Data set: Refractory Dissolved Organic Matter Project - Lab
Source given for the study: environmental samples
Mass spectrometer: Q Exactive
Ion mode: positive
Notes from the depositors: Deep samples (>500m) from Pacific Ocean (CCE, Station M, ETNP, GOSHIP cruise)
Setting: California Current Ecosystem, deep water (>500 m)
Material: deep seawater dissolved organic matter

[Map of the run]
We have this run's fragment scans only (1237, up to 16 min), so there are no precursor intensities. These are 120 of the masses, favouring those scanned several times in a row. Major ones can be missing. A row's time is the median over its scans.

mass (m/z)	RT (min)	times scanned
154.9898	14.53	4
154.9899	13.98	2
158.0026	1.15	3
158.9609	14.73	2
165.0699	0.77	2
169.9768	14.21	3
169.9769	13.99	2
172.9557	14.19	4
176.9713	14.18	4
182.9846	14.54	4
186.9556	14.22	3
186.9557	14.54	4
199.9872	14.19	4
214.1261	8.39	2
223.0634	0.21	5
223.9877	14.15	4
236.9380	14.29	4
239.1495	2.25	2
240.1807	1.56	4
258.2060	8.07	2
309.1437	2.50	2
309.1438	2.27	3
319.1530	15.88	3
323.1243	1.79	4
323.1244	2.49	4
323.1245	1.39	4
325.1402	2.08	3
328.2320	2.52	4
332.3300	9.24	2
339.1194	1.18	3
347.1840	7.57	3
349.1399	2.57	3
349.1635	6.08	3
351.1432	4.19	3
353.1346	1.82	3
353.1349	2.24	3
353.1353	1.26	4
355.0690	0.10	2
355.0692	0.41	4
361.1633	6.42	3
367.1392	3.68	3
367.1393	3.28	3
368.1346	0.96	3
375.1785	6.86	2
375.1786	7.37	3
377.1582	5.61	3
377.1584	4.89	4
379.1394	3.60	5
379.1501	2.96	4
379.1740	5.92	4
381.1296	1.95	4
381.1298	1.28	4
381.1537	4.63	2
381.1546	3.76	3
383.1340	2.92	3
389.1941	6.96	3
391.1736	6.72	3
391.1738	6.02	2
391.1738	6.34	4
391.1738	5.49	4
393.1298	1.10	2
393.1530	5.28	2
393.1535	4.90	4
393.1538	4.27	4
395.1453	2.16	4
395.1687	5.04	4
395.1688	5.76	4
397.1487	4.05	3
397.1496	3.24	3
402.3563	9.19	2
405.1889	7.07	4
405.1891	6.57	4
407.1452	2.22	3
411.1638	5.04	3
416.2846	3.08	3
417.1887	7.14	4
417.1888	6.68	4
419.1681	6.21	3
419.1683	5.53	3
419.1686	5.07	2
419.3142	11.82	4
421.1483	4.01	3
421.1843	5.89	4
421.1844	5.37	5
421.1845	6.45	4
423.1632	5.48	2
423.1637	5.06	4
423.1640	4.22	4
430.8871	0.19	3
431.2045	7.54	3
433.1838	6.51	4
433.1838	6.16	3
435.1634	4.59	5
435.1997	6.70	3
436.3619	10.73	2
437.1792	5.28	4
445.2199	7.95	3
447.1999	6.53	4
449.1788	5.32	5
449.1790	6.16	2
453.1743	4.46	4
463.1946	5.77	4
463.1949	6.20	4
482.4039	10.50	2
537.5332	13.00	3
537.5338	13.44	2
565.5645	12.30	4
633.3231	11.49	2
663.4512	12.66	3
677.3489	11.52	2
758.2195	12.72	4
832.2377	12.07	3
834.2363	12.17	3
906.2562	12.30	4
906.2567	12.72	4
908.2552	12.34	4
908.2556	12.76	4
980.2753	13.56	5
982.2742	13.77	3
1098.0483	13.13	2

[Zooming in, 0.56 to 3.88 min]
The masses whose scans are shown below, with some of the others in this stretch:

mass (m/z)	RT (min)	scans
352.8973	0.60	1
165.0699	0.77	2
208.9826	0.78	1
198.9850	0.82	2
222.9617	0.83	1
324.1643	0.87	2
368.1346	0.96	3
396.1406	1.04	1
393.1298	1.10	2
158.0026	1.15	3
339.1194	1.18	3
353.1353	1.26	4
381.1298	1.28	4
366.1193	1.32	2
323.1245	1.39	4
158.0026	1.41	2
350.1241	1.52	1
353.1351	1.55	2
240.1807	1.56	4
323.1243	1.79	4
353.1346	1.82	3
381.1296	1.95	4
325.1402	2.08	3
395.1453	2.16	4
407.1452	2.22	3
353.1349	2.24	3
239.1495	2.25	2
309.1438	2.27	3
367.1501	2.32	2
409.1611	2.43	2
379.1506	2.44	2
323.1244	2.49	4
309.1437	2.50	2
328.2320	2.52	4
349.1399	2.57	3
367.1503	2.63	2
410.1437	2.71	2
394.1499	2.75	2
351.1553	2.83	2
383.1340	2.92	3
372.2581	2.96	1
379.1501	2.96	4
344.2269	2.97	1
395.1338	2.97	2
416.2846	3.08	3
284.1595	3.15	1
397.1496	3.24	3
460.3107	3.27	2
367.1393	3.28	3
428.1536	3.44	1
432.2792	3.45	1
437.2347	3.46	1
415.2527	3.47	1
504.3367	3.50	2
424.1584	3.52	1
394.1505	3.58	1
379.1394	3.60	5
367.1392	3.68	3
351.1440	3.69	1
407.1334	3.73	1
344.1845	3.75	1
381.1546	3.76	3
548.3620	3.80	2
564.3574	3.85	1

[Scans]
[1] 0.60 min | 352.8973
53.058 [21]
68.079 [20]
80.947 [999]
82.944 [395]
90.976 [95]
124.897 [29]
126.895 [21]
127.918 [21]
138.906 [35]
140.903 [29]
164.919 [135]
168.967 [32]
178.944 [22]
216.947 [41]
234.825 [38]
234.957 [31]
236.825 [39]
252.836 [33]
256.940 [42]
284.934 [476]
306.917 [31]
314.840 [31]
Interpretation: Likely inorganic or metal-containing ion. Estimated probability 0.80.

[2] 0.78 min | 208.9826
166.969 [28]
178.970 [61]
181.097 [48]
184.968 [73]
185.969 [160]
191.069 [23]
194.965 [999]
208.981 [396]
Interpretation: Likely inorganic or metal-containing ion. Estimated probability 0.80.

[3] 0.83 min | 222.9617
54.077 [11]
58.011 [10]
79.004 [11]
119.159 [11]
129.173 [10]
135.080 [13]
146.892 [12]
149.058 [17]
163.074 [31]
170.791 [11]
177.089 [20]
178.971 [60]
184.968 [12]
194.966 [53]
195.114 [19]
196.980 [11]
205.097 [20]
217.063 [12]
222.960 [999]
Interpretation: Mass differences fit CO to 194.966, CO2 to 178.971.

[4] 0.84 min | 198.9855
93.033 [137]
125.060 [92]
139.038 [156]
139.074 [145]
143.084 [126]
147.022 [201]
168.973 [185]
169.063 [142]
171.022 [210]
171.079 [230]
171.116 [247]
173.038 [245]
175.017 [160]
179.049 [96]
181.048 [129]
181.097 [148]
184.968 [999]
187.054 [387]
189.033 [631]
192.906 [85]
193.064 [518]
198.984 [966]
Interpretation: Unknown.

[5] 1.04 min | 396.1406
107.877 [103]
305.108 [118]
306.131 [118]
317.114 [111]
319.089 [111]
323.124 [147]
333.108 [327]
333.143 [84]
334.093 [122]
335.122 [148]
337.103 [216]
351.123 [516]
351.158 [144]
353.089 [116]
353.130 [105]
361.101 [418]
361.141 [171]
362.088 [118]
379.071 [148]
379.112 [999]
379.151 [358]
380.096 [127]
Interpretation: Mass differences fit NH3 to 379.112.

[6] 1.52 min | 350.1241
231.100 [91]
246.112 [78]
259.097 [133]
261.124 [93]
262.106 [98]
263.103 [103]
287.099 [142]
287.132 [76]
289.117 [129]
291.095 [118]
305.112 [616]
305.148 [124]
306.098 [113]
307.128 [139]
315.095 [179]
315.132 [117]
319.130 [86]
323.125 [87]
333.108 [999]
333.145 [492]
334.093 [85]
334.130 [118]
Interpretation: Likely metal adduct ion. Estimated probability 0.58.

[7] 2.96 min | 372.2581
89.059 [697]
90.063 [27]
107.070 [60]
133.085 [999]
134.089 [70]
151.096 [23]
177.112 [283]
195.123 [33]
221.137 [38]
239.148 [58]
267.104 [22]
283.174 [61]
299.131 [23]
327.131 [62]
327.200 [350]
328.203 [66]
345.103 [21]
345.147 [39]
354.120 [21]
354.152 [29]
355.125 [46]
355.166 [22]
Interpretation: Likely formula C16H34O8 ([M+NH4]+, ion C16H38NO8+). Estimated probability 0.96.
Peak assignments:
  89.059: C4H9O2+
  107.070: C4H11O3+
  133.085: C6H13O3+
  177.112: C8H17O4+
  239.148: C10H23O6+ loss of C6H15NO2
  283.174: C12H27O7+ loss of C4H11NO
  327.200: C14H31O8+ loss of C2H7N

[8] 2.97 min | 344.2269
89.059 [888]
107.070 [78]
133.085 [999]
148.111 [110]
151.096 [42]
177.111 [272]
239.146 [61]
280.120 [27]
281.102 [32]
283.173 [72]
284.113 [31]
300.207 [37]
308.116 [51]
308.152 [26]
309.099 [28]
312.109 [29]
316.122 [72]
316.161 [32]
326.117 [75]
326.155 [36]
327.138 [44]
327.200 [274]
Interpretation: heptaethylene glycol, OCCOCCOCCOCCOCCOCCOCCO; C14H30O8, [M+NH4]+. No standard was run. Estimated probability 0.92. Class: Organooxygen compounds.
Peak assignments:
  89.059: C4H9O2+ (*CCOCCO)
  107.070: C4H11O3+ (*OCCOCCO)
  133.085: C6H13O3+ (*CCOCCOCCO)
  151.096: C6H15O4+ (*OCCOCCOCCO)
  177.111: C8H17O4+ (*CCOCCOCCOCCO)
  283.173: C12H27O7+ (*OCCOCCOCCOCCOCCOCCO)
  327.200: C14H31O8+ loss of NH3
Ranked candidates for C14H30O8 [M+NH4]+:
  heptaethylene glycol, OCCOCCOCCOCCOCCOCCOCCO (0.92)
  other (0.08)

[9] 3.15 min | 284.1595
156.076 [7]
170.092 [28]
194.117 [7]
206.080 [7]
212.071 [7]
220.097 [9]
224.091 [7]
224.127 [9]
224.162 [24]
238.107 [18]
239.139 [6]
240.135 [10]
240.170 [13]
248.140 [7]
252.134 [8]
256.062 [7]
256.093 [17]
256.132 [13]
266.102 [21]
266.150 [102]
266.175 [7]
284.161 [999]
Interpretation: Mass differences fit CO2 to 240.170. Low-mass fragments fit 170.092 C7H12N3O2+, 156.076 C6H10N3O2+.

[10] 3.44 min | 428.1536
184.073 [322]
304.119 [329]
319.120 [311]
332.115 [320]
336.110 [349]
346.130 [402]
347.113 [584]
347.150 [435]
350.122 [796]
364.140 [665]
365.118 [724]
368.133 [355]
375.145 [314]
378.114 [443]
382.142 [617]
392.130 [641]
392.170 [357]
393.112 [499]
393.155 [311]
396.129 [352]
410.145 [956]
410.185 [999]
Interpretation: Mass differences fit C2H4O2 to 368.133.

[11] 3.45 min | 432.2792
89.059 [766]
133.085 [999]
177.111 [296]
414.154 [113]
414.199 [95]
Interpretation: Likely Nonaethylene glycol, OCCOCCOCCOCCOCCOCCOCCOCCOCCO (C18H38O10, [M+NH4]+). Estimated probability 0.85.
Peak assignments:
  89.059: C4H9O2+ (*CCOCCO)
  133.085: C6H13O3+ (*CCOCCOCCO)
  177.111: C8H17O4+ (*CCOCCOCCOCCO)
Ranked candidates for C18H38O10 [M+NH4]+:
  Nonaethylene glycol, OCCOCCOCCOCCOCCOCCOCCOCCOCCO (0.85)
  other (0.15)

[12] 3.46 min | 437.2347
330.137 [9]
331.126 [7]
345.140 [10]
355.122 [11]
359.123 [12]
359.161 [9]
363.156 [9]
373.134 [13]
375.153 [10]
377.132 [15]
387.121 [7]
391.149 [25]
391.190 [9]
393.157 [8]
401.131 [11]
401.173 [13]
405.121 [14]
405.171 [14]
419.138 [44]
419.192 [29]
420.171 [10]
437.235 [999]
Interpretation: Elutes with scan 11, and together they fit one molecule, C18H38O10, as [M+NH4]+ there and [M+Na]+ here. The ion is then C18H38NaO10+.

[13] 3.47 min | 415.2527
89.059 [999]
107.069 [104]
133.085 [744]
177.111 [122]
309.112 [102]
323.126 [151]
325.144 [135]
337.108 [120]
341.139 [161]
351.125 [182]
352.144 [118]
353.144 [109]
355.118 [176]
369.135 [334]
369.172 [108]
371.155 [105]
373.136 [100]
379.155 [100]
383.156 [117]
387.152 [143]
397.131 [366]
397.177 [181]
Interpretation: Tentatively Nonaethylene glycol, OCCOCCOCCOCCOCCOCCOCCOCCOCCO (C18H38O10, [M+H]+).

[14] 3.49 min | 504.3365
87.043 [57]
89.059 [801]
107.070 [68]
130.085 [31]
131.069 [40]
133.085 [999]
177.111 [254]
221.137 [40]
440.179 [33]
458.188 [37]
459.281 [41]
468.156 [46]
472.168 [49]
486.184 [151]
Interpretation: Tentatively CCOCCOCCOCCOCCOCCOCCOCCOCCOCCOCCO (C22H46O11, [M+NH4]+). Estimated probability 0.63.
Peak assignments:
  87.043: C4H7O2+
  89.059: C4H9O2+
  107.070: C4H11O3+
  131.069: C6H11O3+
  133.085: C6H13O3+
  177.111: C8H17O4+
Ranked candidates for C22H46O11 [M+NH4]+:
  CCOCCOCCOCCOCCOCCOCCOCCOCCOCCOCCO (0.63)
  OCCOCCOCCOCCOCCCCOCCOCCOCCOCCOCCO (0.03)
  other (0.34)

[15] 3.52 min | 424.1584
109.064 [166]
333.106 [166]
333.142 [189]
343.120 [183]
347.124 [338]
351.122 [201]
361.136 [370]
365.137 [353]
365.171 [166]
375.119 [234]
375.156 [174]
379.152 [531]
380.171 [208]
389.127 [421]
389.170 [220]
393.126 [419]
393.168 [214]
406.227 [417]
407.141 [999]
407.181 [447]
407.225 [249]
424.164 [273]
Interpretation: Low-mass fragments fit 109.064 C7H9O+.

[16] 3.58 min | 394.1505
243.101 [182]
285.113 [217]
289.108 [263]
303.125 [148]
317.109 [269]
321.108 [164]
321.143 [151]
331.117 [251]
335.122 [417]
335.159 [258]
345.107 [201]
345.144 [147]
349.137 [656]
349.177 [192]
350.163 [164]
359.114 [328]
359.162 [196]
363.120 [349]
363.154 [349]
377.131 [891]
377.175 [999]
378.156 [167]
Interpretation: Mass differences fit H2O + NH3 to 359.114.

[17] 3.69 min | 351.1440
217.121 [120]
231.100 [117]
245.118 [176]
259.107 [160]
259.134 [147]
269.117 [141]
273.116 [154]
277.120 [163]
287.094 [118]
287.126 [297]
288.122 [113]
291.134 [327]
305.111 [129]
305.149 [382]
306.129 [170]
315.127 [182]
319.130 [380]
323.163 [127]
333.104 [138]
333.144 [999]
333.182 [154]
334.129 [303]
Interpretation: Ion formula probably C18H23O7+. This scan alone may not settle the call.

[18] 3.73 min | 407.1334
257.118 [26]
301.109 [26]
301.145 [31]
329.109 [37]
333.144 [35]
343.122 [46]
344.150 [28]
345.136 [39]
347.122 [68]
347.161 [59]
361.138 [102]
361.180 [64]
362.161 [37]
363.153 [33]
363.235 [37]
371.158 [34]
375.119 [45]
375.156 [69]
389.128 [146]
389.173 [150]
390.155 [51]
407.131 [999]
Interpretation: Ion formula probably C20H23O9+. This scan alone may not settle the call.

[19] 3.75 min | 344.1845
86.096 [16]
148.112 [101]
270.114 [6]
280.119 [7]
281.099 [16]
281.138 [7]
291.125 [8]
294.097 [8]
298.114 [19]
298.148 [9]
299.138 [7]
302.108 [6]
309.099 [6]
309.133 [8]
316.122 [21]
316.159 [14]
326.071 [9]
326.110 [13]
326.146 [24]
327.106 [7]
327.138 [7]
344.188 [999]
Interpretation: Low-mass fragments fit 148.112 C10H14N+, 86.096 C5H12N+. Often a marker: 86.096 (leucine or isoleucine immonium); isomers are possible. Ranked ion formulas (unconfirmed): C20H26NO4+ 0.08.

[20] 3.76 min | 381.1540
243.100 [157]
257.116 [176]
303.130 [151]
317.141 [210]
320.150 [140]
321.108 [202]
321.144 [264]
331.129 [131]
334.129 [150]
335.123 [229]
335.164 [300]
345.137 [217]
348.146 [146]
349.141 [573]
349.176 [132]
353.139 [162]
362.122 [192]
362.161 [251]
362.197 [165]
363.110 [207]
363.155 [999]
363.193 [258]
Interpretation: Ion formula probably C19H25O8+. This scan alone may not settle the call.

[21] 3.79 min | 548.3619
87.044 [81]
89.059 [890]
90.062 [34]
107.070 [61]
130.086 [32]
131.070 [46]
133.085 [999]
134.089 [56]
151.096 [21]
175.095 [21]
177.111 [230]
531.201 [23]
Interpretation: Likely formula C24H50O12 ([M+NH4]+, ion C24H54NO12+). Estimated probability 0.95.
Peak assignments:
  87.044: C4H7O2+
  89.059: C4H9O2+
  107.070: C4H11O3+
  131.070: C6H11O3+
  133.085: C6H13O3+
  177.111: C8H17O4+
Ranked candidates for C24H50O12 [M+NH4]+:
  CCOCCOCCOCCOCCOCCOCCOCCOCCOCCOCCOCCO (in silico) (0.13)
  other (0.87)

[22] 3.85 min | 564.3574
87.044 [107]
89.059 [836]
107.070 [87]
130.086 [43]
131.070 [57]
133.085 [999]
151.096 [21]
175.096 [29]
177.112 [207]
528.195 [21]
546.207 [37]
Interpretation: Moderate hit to dodecaethylene glycol, OCCOCCOCCOCCOCCOCCOCCOCCOCCOCCOCCOCCO; C24H50O13 as [M+NH4]+. The formula is firmer than the structure.
Peak assignments:
  87.044: C4H7O2+
  89.059: C4H9O2+
  131.070: C6H11O3+
  133.085: C6H13O3+
  175.096: C8H15O4+
  177.112: C8H17O4+

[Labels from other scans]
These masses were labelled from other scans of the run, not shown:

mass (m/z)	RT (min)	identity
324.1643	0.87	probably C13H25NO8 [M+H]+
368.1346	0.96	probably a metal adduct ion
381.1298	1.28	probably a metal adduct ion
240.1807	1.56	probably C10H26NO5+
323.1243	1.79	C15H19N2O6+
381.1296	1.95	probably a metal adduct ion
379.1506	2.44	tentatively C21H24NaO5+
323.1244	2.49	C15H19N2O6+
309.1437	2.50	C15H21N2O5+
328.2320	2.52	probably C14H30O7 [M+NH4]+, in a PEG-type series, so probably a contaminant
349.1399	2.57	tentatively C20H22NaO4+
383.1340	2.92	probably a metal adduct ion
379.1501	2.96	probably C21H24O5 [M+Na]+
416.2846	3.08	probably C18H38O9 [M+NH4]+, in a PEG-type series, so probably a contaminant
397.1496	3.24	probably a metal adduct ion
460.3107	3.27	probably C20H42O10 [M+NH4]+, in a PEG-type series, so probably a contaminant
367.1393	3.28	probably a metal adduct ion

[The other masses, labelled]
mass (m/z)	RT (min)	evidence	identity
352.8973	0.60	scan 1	probably an inorganic or metal-containing ion
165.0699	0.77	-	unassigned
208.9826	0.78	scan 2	probably an inorganic or metal-containing ion
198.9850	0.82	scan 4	unassigned
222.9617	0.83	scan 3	unassigned
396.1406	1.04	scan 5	unassigned
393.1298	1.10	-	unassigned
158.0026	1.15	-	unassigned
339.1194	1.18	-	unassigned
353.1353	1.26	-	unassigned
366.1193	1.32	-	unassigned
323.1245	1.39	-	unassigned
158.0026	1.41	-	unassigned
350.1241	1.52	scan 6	probably a metal adduct ion
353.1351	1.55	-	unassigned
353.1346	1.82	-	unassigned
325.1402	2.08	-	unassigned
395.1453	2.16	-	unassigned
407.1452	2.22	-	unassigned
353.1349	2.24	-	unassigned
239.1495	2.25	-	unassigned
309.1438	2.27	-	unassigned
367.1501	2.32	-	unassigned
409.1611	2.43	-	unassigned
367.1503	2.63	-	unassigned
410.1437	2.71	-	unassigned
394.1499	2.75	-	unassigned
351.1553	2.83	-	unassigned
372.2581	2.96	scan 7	probably C16H34O8 [M+NH4]+, in a PEG-type series, so probably a contaminant
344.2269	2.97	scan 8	heptaethylene glycol, C14H30O8 [M+NH4]+, usually a lab contaminant
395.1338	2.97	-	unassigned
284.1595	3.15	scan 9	unassigned
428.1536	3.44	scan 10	unassigned
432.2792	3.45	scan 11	likely Nonaethylene glycol, C18H38O10 [M+NH4]+, usually a lab contaminant
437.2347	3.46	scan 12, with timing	probably [M+Na]+ of the molecule that gives 432.2792 (likely Nonaethylene glycol), usually a lab contaminant
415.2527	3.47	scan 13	tentatively Nonaethylene glycol, C18H38O10 [M+H]+, usually a lab contaminant
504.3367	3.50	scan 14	tentatively CCOCCOCCOCCOCCOCCOCCOCCOCCOCCOCCO, C22H46O11 [M+NH4]+, usually a lab contaminant
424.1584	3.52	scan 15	unassigned
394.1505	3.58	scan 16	unassigned
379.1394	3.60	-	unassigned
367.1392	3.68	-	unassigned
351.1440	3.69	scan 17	tentatively C18H23O7+
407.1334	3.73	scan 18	tentatively C20H23O9+
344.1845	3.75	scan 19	unassigned
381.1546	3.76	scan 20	tentatively C19H25O8+
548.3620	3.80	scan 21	probably C24H50O12 [M+NH4]+, in a PEG-type series, so probably a contaminant
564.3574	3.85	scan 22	tentatively dodecaethylene glycol or an isomer, C24H50O13 [M+NH4]+, usually a lab contaminant

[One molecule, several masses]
- At 3.45 min, 2 masses probably come from one molecule, likely Nonaethylene glycol (C18H38O10), usually a lab contaminant: 432.2792 [M+NH4]+ and 437.2347 [M+Na]+.